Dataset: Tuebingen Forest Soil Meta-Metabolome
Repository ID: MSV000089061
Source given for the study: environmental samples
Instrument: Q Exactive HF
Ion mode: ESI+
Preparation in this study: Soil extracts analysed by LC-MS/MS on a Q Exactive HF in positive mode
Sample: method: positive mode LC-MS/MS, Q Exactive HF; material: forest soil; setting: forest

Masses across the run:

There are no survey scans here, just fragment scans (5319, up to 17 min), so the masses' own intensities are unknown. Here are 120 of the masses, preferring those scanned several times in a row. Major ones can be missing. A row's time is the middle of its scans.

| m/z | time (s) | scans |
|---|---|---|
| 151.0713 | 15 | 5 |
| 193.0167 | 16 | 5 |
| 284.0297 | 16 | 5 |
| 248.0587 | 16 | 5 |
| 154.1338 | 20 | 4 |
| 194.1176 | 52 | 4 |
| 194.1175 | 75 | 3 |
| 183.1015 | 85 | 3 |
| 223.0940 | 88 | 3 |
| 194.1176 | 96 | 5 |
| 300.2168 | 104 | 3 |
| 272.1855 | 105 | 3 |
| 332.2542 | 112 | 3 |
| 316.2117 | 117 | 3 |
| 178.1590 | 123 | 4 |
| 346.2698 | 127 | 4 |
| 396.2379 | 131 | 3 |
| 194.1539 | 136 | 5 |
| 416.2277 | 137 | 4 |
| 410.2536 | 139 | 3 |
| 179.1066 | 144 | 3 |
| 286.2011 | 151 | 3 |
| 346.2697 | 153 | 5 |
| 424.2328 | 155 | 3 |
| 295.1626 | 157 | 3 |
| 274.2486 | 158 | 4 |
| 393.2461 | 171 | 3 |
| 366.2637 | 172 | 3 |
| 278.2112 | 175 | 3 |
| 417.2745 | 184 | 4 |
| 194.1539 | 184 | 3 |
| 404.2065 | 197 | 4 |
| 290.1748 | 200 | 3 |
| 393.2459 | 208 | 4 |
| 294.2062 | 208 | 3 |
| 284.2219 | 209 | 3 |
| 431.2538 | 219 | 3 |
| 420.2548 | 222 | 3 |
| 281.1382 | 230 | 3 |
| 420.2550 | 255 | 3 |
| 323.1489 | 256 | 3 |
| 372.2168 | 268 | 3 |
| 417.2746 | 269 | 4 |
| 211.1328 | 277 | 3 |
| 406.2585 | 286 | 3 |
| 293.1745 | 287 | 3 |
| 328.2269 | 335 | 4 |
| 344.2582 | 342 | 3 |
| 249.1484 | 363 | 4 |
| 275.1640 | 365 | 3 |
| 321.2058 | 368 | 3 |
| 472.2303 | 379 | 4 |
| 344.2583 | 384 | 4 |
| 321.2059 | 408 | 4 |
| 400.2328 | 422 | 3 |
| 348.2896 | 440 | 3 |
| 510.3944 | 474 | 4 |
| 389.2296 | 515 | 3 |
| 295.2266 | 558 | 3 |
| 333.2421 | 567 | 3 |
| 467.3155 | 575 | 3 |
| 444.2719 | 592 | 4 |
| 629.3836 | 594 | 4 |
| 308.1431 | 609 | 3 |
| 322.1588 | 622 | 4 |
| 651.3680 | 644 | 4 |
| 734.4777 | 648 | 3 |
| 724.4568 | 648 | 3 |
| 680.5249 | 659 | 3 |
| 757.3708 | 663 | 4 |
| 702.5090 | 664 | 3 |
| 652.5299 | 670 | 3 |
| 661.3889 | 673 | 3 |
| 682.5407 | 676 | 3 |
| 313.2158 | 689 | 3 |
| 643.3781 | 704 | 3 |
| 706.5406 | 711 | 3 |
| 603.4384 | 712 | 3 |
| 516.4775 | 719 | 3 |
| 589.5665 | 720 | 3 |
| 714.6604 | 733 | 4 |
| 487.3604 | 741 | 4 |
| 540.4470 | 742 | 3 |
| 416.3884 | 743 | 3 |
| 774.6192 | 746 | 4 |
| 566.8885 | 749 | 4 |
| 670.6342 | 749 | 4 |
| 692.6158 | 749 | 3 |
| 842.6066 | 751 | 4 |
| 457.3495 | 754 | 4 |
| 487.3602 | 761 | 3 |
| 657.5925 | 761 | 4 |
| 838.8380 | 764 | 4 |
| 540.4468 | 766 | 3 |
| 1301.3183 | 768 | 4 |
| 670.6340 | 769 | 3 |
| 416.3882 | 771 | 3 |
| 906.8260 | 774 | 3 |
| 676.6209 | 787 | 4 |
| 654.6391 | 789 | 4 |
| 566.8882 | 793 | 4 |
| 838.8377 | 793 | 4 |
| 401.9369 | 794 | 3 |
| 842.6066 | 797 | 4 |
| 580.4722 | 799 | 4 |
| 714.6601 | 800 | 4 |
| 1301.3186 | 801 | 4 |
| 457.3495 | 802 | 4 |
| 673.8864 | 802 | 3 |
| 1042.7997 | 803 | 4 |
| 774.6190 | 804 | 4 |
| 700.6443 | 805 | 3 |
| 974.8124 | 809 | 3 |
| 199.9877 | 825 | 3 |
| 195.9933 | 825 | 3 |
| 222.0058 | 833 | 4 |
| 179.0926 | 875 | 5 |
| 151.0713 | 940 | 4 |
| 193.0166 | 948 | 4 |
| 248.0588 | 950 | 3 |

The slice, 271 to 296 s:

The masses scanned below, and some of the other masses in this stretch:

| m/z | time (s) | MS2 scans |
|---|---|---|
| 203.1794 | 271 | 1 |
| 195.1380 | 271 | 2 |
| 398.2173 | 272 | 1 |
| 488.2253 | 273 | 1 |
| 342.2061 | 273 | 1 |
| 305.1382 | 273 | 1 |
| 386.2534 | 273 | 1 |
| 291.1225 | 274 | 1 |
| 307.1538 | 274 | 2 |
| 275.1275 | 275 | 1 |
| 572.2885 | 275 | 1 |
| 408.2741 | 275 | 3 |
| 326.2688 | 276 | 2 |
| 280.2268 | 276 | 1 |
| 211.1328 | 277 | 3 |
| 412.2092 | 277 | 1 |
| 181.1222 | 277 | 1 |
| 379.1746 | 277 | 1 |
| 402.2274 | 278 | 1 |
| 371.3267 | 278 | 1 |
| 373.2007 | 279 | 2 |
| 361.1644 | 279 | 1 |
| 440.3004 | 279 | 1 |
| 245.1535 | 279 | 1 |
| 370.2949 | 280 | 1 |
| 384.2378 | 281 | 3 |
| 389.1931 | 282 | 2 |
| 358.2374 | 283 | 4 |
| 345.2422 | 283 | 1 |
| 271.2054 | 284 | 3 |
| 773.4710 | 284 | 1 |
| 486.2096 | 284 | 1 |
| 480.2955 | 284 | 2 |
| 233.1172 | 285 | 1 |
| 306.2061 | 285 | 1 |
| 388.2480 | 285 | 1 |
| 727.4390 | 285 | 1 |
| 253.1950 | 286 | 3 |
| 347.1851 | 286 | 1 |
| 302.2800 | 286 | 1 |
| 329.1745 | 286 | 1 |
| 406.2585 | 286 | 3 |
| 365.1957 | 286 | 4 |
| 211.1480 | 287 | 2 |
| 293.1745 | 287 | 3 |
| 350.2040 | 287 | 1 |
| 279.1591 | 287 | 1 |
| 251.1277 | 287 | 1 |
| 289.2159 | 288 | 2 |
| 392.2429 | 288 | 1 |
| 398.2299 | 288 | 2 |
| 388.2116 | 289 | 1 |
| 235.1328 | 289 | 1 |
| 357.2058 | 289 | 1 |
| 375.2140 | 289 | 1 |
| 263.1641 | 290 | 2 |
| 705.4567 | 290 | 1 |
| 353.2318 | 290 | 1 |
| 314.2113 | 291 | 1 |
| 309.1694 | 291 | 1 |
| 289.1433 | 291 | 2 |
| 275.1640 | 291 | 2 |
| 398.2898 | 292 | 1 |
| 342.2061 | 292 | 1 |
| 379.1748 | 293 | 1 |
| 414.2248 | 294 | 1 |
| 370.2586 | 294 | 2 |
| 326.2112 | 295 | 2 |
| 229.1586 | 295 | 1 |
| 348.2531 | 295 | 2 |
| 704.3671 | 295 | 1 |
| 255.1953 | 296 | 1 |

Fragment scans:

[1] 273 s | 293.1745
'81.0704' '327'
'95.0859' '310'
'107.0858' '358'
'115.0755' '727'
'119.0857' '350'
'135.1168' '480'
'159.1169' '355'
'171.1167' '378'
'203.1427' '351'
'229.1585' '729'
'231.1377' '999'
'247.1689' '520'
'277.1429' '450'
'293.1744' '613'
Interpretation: C17H25O4+; most likely C17H24O4 as [M+H]+. No structure assigned.
Annotated peaks:
m/z 81.0704 C6H9+
m/z 95.0859 C7H11+
m/z 107.0858 C8H11+
m/z 115.0755 C6H11O2+
m/z 119.0857 C9H11+
m/z 171.1167 C13H15+
m/z 203.1427 C14H19O+
m/z 229.1585 C16H21O+
m/z 231.1377 C15H19O2+
m/z 247.1689 C16H23O2+
m/z 277.1429 C16H21O4+
m/z 293.1744 precursor

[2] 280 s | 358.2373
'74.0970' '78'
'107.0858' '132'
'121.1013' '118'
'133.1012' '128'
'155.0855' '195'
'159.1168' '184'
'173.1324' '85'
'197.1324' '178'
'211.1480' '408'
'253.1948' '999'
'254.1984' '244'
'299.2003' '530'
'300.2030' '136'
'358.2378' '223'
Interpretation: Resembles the [M+CH3CN+H]+ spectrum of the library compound (C=CC1(C)C=C2C(O)CC3C(C)(C(=O)O)CCCC3(C)C2CC1, m/z 360.2533); the precursor differs by -H2. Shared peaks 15, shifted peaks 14. That gives C20H28O3 ([M+CH3CN+H]+). The scaffold is a hypothesis.
Annotated peaks:
m/z 107.0858 C8H11+
m/z 155.0855 C12H11+
m/z 197.1324 C15H17+
m/z 211.1480 C16H19+
m/z 253.1948 C19H25+
m/z 299.2003 C20H27O2+
m/z 358.2378 precursor

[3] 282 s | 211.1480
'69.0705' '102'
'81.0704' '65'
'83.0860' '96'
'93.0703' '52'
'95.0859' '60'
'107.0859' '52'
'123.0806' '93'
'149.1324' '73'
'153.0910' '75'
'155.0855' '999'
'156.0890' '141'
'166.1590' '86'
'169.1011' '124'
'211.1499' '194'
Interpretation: The ion is C16H19+.
Annotated peaks:
m/z 69.0705 C5H9+
m/z 81.0704 C6H9+
m/z 83.0860 C6H11+
m/z 93.0703 C7H9+
m/z 95.0859 C7H11+
m/z 107.0859 C8H11+
m/z 155.0855 C12H11+
m/z 169.1011 C13H13+
m/z 211.1499 precursor

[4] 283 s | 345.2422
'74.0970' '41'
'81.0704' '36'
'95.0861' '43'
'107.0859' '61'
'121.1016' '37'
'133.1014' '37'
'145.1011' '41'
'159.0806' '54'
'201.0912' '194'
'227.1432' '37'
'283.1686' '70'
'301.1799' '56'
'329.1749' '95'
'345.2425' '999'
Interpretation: The ion is C22H33O3+.
Annotated peaks:
m/z 81.0704 C6H9+
m/z 95.0861 C7H11+
m/z 107.0859 C8H11+
m/z 159.0806 C11H11O+
m/z 201.0912 C13H13O2+
m/z 227.1432 C16H19O+
m/z 301.1799 C19H25O3+
m/z 345.2425 precursor
Chance of each structure for C22H32O3 [M+H]+:
Metenolone acetate, CC(=O)OC1CCC2C3CCC4CC(=O)C=C(C)C4(C)C3CCC12C 26%
CC(=O)CC12CCCC(C)(CO)C1CCC1(C)c3cocc3CCC12 3%
not listed 71%

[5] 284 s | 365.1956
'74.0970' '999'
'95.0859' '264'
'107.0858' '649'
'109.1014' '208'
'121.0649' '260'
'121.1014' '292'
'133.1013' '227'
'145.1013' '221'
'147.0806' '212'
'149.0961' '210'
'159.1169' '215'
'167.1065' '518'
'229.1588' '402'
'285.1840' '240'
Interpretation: C20H29O6+; most likely C20H28O6 as [M+H]+. No structure assigned.
Annotated peaks:
m/z 95.0859 C7H11+
m/z 107.0858 C8H11+
m/z 109.1014 C8H13+
m/z 121.0649 C8H9O+
m/z 147.0806 C10H11O+
m/z 167.1065 C10H15O2+
m/z 229.1588 C16H21O+

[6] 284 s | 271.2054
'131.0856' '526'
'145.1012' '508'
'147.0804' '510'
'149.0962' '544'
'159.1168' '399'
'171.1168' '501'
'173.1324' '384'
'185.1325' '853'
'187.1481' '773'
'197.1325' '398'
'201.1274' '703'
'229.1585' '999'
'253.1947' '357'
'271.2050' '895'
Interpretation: The ion is C19H27O+.
Annotated peaks:
m/z 147.0804 C10H11O+
m/z 171.1168 C13H15+
m/z 185.1325 C14H17+
m/z 187.1481 C14H19+
m/z 197.1325 C15H17+
m/z 201.1274 C14H17O+
m/z 229.1585 C16H21O+
m/z 253.1947 C19H25+
m/z 271.2050 precursor

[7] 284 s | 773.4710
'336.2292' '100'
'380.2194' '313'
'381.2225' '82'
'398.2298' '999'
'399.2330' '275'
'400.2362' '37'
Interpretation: The ion is C44H66N2NaO8+.
Annotated peaks:
m/z 380.2194 C22H31NNaO3+
m/z 398.2298 C22H33NNaO4+

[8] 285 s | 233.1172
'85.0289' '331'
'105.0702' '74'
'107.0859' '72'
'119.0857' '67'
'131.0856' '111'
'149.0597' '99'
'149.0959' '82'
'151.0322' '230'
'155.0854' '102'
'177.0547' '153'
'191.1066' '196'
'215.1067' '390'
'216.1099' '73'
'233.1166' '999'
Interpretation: The ion is C14H17O3+.
Annotated peaks:
m/z 85.0289 C4H5O2+
m/z 105.0702 C8H9+
m/z 107.0859 C8H11+
m/z 119.0857 C9H11+
m/z 149.0597 C9H9O2+
m/z 155.0854 C12H11+
m/z 177.0547 C10H9O3+
m/z 191.1066 C12H15O2+
m/z 215.1067 C14H15O2+
m/z 233.1166 precursor

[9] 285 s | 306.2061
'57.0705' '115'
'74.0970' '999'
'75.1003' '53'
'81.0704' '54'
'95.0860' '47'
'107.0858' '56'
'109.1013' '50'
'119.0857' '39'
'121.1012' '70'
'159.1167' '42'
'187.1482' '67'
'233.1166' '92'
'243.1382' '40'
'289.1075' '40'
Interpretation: The ion is C18H28NO3+.
Annotated peaks:
m/z 57.0705 C4H9+
m/z 81.0704 C6H9+
m/z 95.0860 C7H11+
m/z 107.0858 C8H11+
m/z 109.1013 C8H13+
m/z 187.1482 C14H19+
m/z 233.1166 C14H17O3+
m/z 243.1382 C16H19O2+

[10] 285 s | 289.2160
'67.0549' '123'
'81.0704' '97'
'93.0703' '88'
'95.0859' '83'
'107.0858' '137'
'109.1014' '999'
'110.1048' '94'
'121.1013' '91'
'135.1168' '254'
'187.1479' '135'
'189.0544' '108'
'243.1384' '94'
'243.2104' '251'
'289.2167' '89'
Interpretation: The ion is C19H29O2+.
Annotated peaks:
m/z 67.0549 C5H7+
m/z 81.0704 C6H9+
m/z 93.0703 C7H9+
m/z 95.0859 C7H11+
m/z 107.0858 C8H11+
m/z 109.1014 C8H13+
m/z 187.1479 C14H19+
m/z 243.2104 C18H27+
m/z 289.2167 precursor

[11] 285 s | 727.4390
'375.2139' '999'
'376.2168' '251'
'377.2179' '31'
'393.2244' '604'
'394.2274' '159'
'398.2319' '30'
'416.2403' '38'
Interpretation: Best ion formula, uncertain: C40H64NaO10+.
Annotated peaks:
m/z 375.2139 C20H32NaO5+
m/z 393.2244 C20H34NaO6+

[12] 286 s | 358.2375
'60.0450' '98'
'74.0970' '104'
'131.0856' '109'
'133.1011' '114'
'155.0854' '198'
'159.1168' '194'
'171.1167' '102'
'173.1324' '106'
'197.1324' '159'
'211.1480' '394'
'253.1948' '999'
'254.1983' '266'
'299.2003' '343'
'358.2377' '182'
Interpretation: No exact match. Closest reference: a known compound, C=CC1(C)C=C2C(O)CC3C(C)(C(=O)O)CCCC3(C)C2CC1 ([M+CH3CN+H]+ 360.2533), shifted by -2.0157 (-H2). 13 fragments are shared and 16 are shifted. Formula C20H28O3, [M+CH3CN+H]+. The formula is firmer than the structure.
Annotated peaks:
m/z 155.0854 C12H11+
m/z 171.1167 C13H15+
m/z 197.1324 C15H17+
m/z 211.1480 C16H19+
m/z 253.1948 C19H25+
m/z 299.2003 C20H27O2+
m/z 358.2377 precursor

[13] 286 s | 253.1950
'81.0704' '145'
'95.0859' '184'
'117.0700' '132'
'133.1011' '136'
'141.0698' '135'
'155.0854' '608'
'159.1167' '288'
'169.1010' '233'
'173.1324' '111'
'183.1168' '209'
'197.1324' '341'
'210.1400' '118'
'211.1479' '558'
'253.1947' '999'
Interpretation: The ion is C19H25+.
Annotated peaks:
m/z 81.0704 C6H9+
m/z 95.0859 C7H11+
m/z 117.0700 C9H9+
m/z 141.0698 C11H9+
m/z 155.0854 C12H11+
m/z 169.1010 C13H13+
m/z 183.1168 C14H15+
m/z 197.1324 C15H17+
m/z 210.1400 C16H18+•
m/z 211.1479 C16H19+
m/z 253.1947 precursor

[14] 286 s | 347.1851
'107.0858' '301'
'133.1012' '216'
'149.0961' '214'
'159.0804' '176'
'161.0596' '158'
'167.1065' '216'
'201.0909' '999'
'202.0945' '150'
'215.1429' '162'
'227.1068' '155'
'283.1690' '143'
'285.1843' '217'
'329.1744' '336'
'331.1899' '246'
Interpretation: The ion is C20H27O5+.
Annotated peaks:
m/z 107.0858 C8H11+
m/z 159.0804 C11H11O+
m/z 161.0596 C10H9O2+
m/z 167.1065 C10H15O2+
m/z 201.0909 C13H13O2+
m/z 215.1429 C15H19O+
m/z 227.1068 C15H15O2+
m/z 283.1690 C19H23O2+
m/z 329.1744 C20H25O4+

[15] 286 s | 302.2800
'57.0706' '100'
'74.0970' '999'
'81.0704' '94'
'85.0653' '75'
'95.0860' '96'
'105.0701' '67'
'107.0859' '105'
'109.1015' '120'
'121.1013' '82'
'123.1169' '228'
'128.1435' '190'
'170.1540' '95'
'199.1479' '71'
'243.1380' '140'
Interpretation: Fragments with one fitting formula: 170.1540 C10H20NO+, 128.1435 C8H18N+, 95.0860 C7H11+, 85.0653 C5H9O+, 81.0704 C6H9+, 74.0970 C4H12N+. Formula candidates: C16H36N3O2+, score 0.36.

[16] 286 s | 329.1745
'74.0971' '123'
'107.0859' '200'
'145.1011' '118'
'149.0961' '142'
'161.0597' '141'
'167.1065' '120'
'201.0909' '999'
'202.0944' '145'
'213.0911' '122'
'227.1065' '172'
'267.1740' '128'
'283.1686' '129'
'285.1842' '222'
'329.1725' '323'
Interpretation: The ion is C20H25O4+.
Annotated peaks:
m/z 107.0859 C8H11+
m/z 161.0597 C10H9O2+
m/z 167.1065 C10H15O2+
m/z 201.0909 C13H13O2+
m/z 213.0911 C14H13O2+
m/z 227.1065 C15H15O2+
m/z 267.1740 C19H23O+
m/z 329.1725 precursor

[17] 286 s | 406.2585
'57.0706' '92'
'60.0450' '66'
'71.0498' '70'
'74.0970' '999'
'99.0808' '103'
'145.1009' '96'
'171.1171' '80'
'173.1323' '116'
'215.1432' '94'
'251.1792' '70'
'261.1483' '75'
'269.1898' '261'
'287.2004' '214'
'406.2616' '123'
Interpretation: Best ion formula, uncertain: C23H36NO5+.
Annotated peaks:
m/z 57.0706 C4H9+
m/z 60.0450 C2H6NO+
m/z 71.0498 C4H7O+
m/z 74.0970 C4H12N+
m/z 99.0808 C6H11O+
m/z 171.1171 C13H15+
m/z 215.1432 C15H19O+
m/z 261.1483 C16H21O3+
m/z 269.1898 C19H25O+
m/z 287.2004 C19H27O2+
m/z 406.2616 precursor

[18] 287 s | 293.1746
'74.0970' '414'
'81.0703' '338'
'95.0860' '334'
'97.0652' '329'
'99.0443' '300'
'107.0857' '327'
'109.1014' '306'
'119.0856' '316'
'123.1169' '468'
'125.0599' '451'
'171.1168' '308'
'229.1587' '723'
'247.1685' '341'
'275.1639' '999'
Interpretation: C17H25O4+; most likely C17H24O4 as [M+H]+. No structure assigned.
Annotated peaks:
m/z 81.0703 C6H9+
m/z 95.0860 C7H11+
m/z 97.0652 C6H9O+
m/z 99.0443 C5H7O2+
m/z 107.0857 C8H11+
m/z 109.1014 C8H13+
m/z 119.0856 C9H11+
m/z 125.0599 C7H9O2+
m/z 171.1168 C13H15+
m/z 229.1587 C16H21O+
m/z 275.1639 C17H23O3+

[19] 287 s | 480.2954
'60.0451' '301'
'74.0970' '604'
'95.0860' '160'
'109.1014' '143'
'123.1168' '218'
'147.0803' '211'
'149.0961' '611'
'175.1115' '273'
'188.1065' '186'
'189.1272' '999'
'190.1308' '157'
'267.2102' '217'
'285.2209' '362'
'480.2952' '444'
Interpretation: Best ion formula, uncertain: C26H42NO7+.
Annotated peaks:
m/z 60.0451 C2H6NO+
m/z 74.0970 C4H12N+
m/z 95.0860 C7H11+
m/z 109.1014 C8H13+
m/z 147.0803 C10H11O+
m/z 175.1115 C12H15O+
m/z 188.1065 C12H14NO+
m/z 189.1272 C13H17O+
m/z 267.2102 C20H27+
m/z 285.2209 C20H29O+
m/z 480.2952 precursor

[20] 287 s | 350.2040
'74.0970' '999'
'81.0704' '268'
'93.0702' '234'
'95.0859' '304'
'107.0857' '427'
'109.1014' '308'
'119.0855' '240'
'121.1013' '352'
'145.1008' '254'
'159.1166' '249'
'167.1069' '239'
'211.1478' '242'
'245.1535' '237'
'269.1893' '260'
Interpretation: The ion is C20H29O5+. The selected precursor is its M+1 isotope peak.

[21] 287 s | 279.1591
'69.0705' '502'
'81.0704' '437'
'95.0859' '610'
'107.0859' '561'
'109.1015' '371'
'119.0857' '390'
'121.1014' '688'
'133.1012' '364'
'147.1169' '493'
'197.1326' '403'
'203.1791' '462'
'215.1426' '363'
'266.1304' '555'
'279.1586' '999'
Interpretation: The ion is C16H23O4+.
Annotated peaks:
m/z 69.0705 C5H9+
m/z 81.0704 C6H9+
m/z 95.0859 C7H11+
m/z 107.0859 C8H11+
m/z 109.1015 C8H13+
m/z 119.0857 C9H11+
m/z 197.1326 C15H17+
m/z 215.1426 C15H19O+
m/z 279.1586 precursor

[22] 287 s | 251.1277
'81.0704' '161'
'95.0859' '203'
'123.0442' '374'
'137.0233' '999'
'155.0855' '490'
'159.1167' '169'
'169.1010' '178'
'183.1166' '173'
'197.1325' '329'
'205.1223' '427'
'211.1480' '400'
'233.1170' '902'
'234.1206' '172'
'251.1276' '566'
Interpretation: C14H19O4+; most likely C14H18O4 as [M+H]+. No structure assigned.
Annotated peaks:
m/z 81.0704 C6H9+
m/z 95.0859 C7H11+
m/z 123.0442 C7H7O2+
m/z 137.0233 C7H5O3+
m/z 155.0855 C12H11+
m/z 169.1010 C13H13+
m/z 205.1223 C13H17O2+
m/z 233.1170 C14H17O3+
m/z 251.1276 precursor

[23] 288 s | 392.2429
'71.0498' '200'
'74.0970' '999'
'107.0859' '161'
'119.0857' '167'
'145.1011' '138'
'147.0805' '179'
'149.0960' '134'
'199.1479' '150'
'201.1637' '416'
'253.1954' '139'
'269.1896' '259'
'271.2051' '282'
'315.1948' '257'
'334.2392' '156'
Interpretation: The ion is C22H34NO5+.
Annotated peaks:
m/z 71.0498 C4H7O+
m/z 107.0859 C8H11+
m/z 119.0857 C9H11+
m/z 147.0805 C10H11O+
m/z 199.1479 C15H19+
m/z 201.1637 C15H21+
m/z 253.1954 C19H25+
m/z 269.1896 C19H25O+
m/z 271.2051 C19H27O+
m/z 334.2392 C20H32NO3+

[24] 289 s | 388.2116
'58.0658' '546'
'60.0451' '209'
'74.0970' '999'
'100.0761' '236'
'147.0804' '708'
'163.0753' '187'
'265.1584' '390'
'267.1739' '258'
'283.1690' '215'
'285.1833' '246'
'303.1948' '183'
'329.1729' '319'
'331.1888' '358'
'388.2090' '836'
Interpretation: Fragments with one fitting formula: 147.0804 C10H11O+, 100.0761 C5H10NO+, 74.0970 C4H12N+.

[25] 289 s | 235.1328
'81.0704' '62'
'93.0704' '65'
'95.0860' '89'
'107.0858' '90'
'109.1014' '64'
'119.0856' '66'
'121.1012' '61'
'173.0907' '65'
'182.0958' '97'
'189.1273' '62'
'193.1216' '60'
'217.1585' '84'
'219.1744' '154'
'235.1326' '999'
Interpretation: The ion is C14H19O3+.
Annotated peaks:
m/z 81.0704 C6H9+
m/z 93.0704 C7H9+
m/z 95.0860 C7H11+
m/z 107.0858 C8H11+
m/z 109.1014 C8H13+
m/z 119.0856 C9H11+
m/z 189.1273 C13H17O+
m/z 235.1326 precursor

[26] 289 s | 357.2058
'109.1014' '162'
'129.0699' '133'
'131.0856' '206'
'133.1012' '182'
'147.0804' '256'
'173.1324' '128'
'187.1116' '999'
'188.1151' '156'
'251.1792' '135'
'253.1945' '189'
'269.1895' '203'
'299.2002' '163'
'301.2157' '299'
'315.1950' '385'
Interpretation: The ion is C22H29O4+. Likely class: Prenol lipids.
Annotated peaks:
m/z 109.1014 C8H13+
m/z 129.0699 C10H9+
m/z 147.0804 C10H11O+
m/z 187.1116 C13H15O+
m/z 251.1792 C19H23+
m/z 253.1945 C19H25+
m/z 269.1895 C19H25O+
m/z 299.2002 C20H27O2+
m/z 301.2157 C20H29O2+
m/z 315.1950 C20H27O3+

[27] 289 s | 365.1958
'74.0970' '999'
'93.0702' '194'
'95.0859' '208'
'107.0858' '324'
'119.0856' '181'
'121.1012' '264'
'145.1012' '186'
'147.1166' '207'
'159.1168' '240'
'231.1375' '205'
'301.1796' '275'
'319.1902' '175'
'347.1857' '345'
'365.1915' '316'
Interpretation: C20H29O6+; most likely C20H28O6 as [M+H]+. No structure assigned.
Annotated peaks:
m/z 93.0702 C7H9+
m/z 95.0859 C7H11+
m/z 107.0858 C8H11+
m/z 119.0856 C9H11+
m/z 231.1375 C15H19O2+
m/z 301.1796 C19H25O3+
m/z 319.1902 C19H27O4+
m/z 347.1857 C20H27O5+

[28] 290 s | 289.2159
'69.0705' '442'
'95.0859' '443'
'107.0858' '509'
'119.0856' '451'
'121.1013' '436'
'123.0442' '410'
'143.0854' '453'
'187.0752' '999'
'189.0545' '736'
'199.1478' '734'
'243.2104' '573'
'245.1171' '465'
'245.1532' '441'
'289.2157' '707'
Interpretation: The ion is C19H29O2+.
Annotated peaks:
m/z 69.0705 C5H9+
m/z 95.0859 C7H11+
m/z 107.0858 C8H11+
m/z 119.0856 C9H11+
m/z 123.0442 C7H7O2+
m/z 143.0854 C11H11+
m/z 199.1478 C15H19+
m/z 243.2104 C18H27+
m/z 245.1532 C16H21O2+
m/z 289.2157 precursor

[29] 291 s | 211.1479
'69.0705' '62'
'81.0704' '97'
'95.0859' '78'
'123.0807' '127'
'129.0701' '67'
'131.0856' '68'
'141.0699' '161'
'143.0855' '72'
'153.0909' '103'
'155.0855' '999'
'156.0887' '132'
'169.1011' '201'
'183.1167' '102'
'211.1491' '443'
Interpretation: The ion is C16H19+.
Annotated peaks:
m/z 69.0705 C5H9+
m/z 81.0704 C6H9+
m/z 95.0859 C7H11+
m/z 129.0701 C10H9+
m/z 141.0699 C11H9+
m/z 143.0855 C11H11+
m/z 155.0855 C12H11+
m/z 169.1011 C13H13+
m/z 183.1167 C14H15+
m/z 211.1491 precursor

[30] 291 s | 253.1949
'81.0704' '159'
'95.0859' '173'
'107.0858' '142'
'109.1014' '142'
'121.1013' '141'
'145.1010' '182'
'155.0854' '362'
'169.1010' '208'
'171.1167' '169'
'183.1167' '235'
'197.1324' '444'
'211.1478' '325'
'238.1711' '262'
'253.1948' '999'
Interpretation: The ion is C19H25+.
Annotated peaks:
m/z 81.0704 C6H9+
m/z 95.0859 C7H11+
m/z 107.0858 C8H11+
m/z 109.1014 C8H13+
m/z 155.0854 C12H11+
m/z 169.1010 C13H13+
m/z 171.1167 C13H15+
m/z 183.1167 C14H15+
m/z 197.1324 C15H17+
m/z 211.1478 C16H19+
m/z 238.1711 C18H22+•
m/z 253.1948 precursor

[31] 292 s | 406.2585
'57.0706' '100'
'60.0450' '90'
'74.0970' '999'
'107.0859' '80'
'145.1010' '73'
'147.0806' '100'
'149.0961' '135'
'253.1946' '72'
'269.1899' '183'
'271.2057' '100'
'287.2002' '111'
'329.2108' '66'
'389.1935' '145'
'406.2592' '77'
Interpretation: Best ion formula, uncertain: C23H36NO5+.
Annotated peaks:
m/z 57.0706 C4H9+
m/z 60.0450 C2H6NO+
m/z 74.0970 C4H12N+
m/z 107.0859 C8H11+
m/z 147.0806 C10H11O+
m/z 253.1946 C19H25+
m/z 269.1899 C19H25O+
m/z 271.2057 C19H27O+
m/z 287.2002 C19H27O2+
m/z 329.2108 C21H29O3+
m/z 406.2592 precursor

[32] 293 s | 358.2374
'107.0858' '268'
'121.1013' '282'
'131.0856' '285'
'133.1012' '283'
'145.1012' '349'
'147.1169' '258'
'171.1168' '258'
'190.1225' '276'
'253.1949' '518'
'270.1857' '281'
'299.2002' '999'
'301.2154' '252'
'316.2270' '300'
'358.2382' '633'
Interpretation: C22H32NO3+; most likely C22H31NO3 as [M+H]+. No structure assigned.
Annotated peaks:
m/z 107.0858 C8H11+
m/z 171.1168 C13H15+
m/z 190.1225 C12H16NO+
m/z 253.1949 C19H25+
m/z 270.1857 C18H24NO+
m/z 299.2002 C20H27O2+
m/z 316.2270 C20H30NO2+
m/z 358.2382 precursor

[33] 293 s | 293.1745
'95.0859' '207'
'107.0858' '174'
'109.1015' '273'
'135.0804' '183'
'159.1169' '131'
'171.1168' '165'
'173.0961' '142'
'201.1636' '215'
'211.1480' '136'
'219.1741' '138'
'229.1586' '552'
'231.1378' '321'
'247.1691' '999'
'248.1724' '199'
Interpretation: C17H25O4+; most likely C17H24O4 as [M+H]+. No structure assigned.
Annotated peaks:
m/z 95.0859 C7H11+
m/z 107.0858 C8H11+
m/z 109.1015 C8H13+
m/z 135.0804 C9H11O+
m/z 171.1168 C13H15+
m/z 173.0961 C12H13O+
m/z 201.1636 C15H21+
m/z 211.1480 C16H19+
m/z 219.1741 C15H23O+
m/z 229.1586 C16H21O+
m/z 231.1378 C15H19O2+
m/z 247.1691 C16H23O2+
Chance of each structure for C17H24O4 [M+H]+:
Aquilarabietic acid K, CC1(C(=O)O)CCCC2(C)C3CCC(=O)CC3C(=O)CC12 40%
CC1(C(=O)O)CCCC2(C)C1CCC13OC1C(=O)CCC23 6%
CC1(C(=O)O)CCCC2(C)C1CCC1=CC(=O)CCC12O 5%
not listed 49%

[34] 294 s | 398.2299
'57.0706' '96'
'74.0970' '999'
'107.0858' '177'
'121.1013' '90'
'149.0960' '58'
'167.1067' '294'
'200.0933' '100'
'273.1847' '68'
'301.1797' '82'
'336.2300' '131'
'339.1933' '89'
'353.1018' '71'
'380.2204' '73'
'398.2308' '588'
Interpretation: C22H33NNaO4+; most likely C22H33NO4 as [M+Na]+. No structure assigned.
Annotated peaks:
m/z 57.0706 C4H9+
m/z 74.0970 C4H12N+
m/z 107.0858 C8H11+
m/z 167.1067 C10H15O2+
m/z 273.1847 C18H25O2+
m/z 301.1797 C19H25O3+
m/z 336.2300 C21H31NNaO+
m/z 339.1933 C20H28NaO3+
m/z 380.2204 C22H31NNaO3+
m/z 398.2308 precursor
Chance of each structure for C22H33NO4 [M+Na]+:
CC1(C(=O)O)CCCC2(C)C1CCC1(C)C3=C(CCC12)CN(CCO)C3=O (in silico) 5%
C=C1C2CCC3(C(O)CC4C5(C)CCCC4(C4OCCN4C5O)C3C2)C1O 5%
not listed 90%

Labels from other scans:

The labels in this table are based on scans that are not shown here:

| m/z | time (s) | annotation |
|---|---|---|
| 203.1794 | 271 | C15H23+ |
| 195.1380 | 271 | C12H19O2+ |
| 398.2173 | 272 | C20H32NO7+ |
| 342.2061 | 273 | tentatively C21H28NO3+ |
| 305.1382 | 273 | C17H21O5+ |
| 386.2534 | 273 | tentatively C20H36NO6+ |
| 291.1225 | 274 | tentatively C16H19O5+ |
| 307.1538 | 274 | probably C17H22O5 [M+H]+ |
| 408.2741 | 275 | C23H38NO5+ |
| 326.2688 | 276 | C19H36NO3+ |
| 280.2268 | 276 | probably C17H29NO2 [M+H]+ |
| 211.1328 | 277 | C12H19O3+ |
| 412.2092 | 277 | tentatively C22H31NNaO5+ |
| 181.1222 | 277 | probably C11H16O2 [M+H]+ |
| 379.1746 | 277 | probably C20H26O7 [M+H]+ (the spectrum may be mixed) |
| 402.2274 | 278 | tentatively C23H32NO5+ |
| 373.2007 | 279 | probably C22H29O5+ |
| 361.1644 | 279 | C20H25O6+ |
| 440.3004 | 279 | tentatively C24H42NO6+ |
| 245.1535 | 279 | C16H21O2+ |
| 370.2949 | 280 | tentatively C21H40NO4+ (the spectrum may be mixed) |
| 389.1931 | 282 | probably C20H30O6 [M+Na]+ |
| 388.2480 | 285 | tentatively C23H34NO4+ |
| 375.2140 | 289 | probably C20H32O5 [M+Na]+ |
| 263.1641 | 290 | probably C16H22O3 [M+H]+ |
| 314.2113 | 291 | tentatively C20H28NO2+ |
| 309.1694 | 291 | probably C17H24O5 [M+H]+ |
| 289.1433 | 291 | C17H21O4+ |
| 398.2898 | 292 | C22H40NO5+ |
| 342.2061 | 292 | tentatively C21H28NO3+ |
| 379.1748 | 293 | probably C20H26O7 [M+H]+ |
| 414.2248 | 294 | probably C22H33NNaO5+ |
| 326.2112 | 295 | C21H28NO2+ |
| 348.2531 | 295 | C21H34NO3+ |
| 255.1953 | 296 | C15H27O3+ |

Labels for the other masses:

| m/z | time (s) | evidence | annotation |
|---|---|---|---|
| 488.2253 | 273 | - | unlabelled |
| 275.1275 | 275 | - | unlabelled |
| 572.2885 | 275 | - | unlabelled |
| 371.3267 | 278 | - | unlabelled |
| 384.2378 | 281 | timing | probably [M+NH4]+ of the molecule that gives 389.1931 (C20H30O6) |
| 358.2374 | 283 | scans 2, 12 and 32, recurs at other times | probably C20H28O3 [M+CH3CN+H]+ (perhaps background, or a peak's tail) |
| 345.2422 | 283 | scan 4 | C22H33O3+ |
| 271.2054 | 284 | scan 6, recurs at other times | C19H27O+ (perhaps background, or a peak's tail) |
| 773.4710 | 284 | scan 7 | C44H66N2NaO8+ |
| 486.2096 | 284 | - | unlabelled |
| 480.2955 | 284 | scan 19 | tentatively C26H42NO7+ |
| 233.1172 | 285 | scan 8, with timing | probably [M+H-H2O]+ of the molecule that gives 251.1277 (C14H18O4) |
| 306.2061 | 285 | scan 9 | C18H28NO3+ |
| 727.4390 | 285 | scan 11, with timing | probably [2M+Na]+ of the molecule that gives 375.2140 (C20H32O5) |
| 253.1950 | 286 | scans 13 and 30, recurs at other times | C19H25+ (perhaps background, or a peak's tail) |
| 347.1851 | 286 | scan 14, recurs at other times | C20H27O5+ (perhaps background, or a peak's tail) |
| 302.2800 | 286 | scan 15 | unlabelled |
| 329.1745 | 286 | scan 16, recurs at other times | C20H25O4+ (perhaps background, or a peak's tail) |
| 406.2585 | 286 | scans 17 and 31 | tentatively C23H36NO5+ |
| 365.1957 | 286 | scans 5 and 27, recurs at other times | probably C20H28O6 [M+H]+ (perhaps background, or a peak's tail) |
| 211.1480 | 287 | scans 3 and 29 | C16H19+ |
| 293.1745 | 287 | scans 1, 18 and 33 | probably C17H24O4 [M+H]+ |
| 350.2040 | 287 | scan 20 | perhaps an isotope peak of C20H29O5+ |
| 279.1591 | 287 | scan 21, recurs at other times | C16H23O4+ (perhaps background, or a peak's tail) |
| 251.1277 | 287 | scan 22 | probably C14H18O4 [M+H]+ |
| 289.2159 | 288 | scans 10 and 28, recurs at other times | C19H29O2+ (perhaps background, or a peak's tail) |
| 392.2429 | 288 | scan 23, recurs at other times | C22H34NO5+ (perhaps background, or a peak's tail) |
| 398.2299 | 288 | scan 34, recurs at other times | probably C22H33NO4 [M+Na]+ (perhaps background, or a peak's tail) |
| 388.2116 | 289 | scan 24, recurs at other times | unlabelled (perhaps background, or a peak's tail) |
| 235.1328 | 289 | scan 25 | C14H19O3+ |
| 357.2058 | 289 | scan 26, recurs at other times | C22H29O4+ (perhaps background, or a peak's tail) |
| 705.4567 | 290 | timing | probably [2M+H]+ of the molecule that gives 375.2140 (C20H32O5) |
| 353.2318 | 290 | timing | probably [M+H]+ of the molecule that gives 375.2140 (C20H32O5) |
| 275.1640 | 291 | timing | probably [M+H-H2O]+ of the molecule that gives 293.1745 (C17H24O4) |
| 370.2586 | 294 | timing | probably [M+NH4]+ of the molecule that gives 375.2140 (C20H32O5) |
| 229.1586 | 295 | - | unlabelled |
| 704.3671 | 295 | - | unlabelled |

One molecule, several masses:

- At 282 s, 2 masses probably come from one molecule, C20H30O6: 389.1931 [M+Na]+ and 384.2378 [M+NH4]+.
- At 287 s, 2 masses probably come from one molecule, C17H24O4: 293.1745 [M+H]+ and 275.1640 [M+H-H2O]+.
- At 287 s, 2 masses probably come from one molecule, C14H18O4: 251.1277 [M+H]+ and 233.1172 [M+H-H2O]+.
- At 289 s, 5 masses probably come from one molecule, C20H32O5: 375.2140 [M+Na]+, 353.2318 [M+H]+, 370.2586 [M+NH4]+, 705.4567 [2M+H]+ and 727.4390 [2M+Na]+.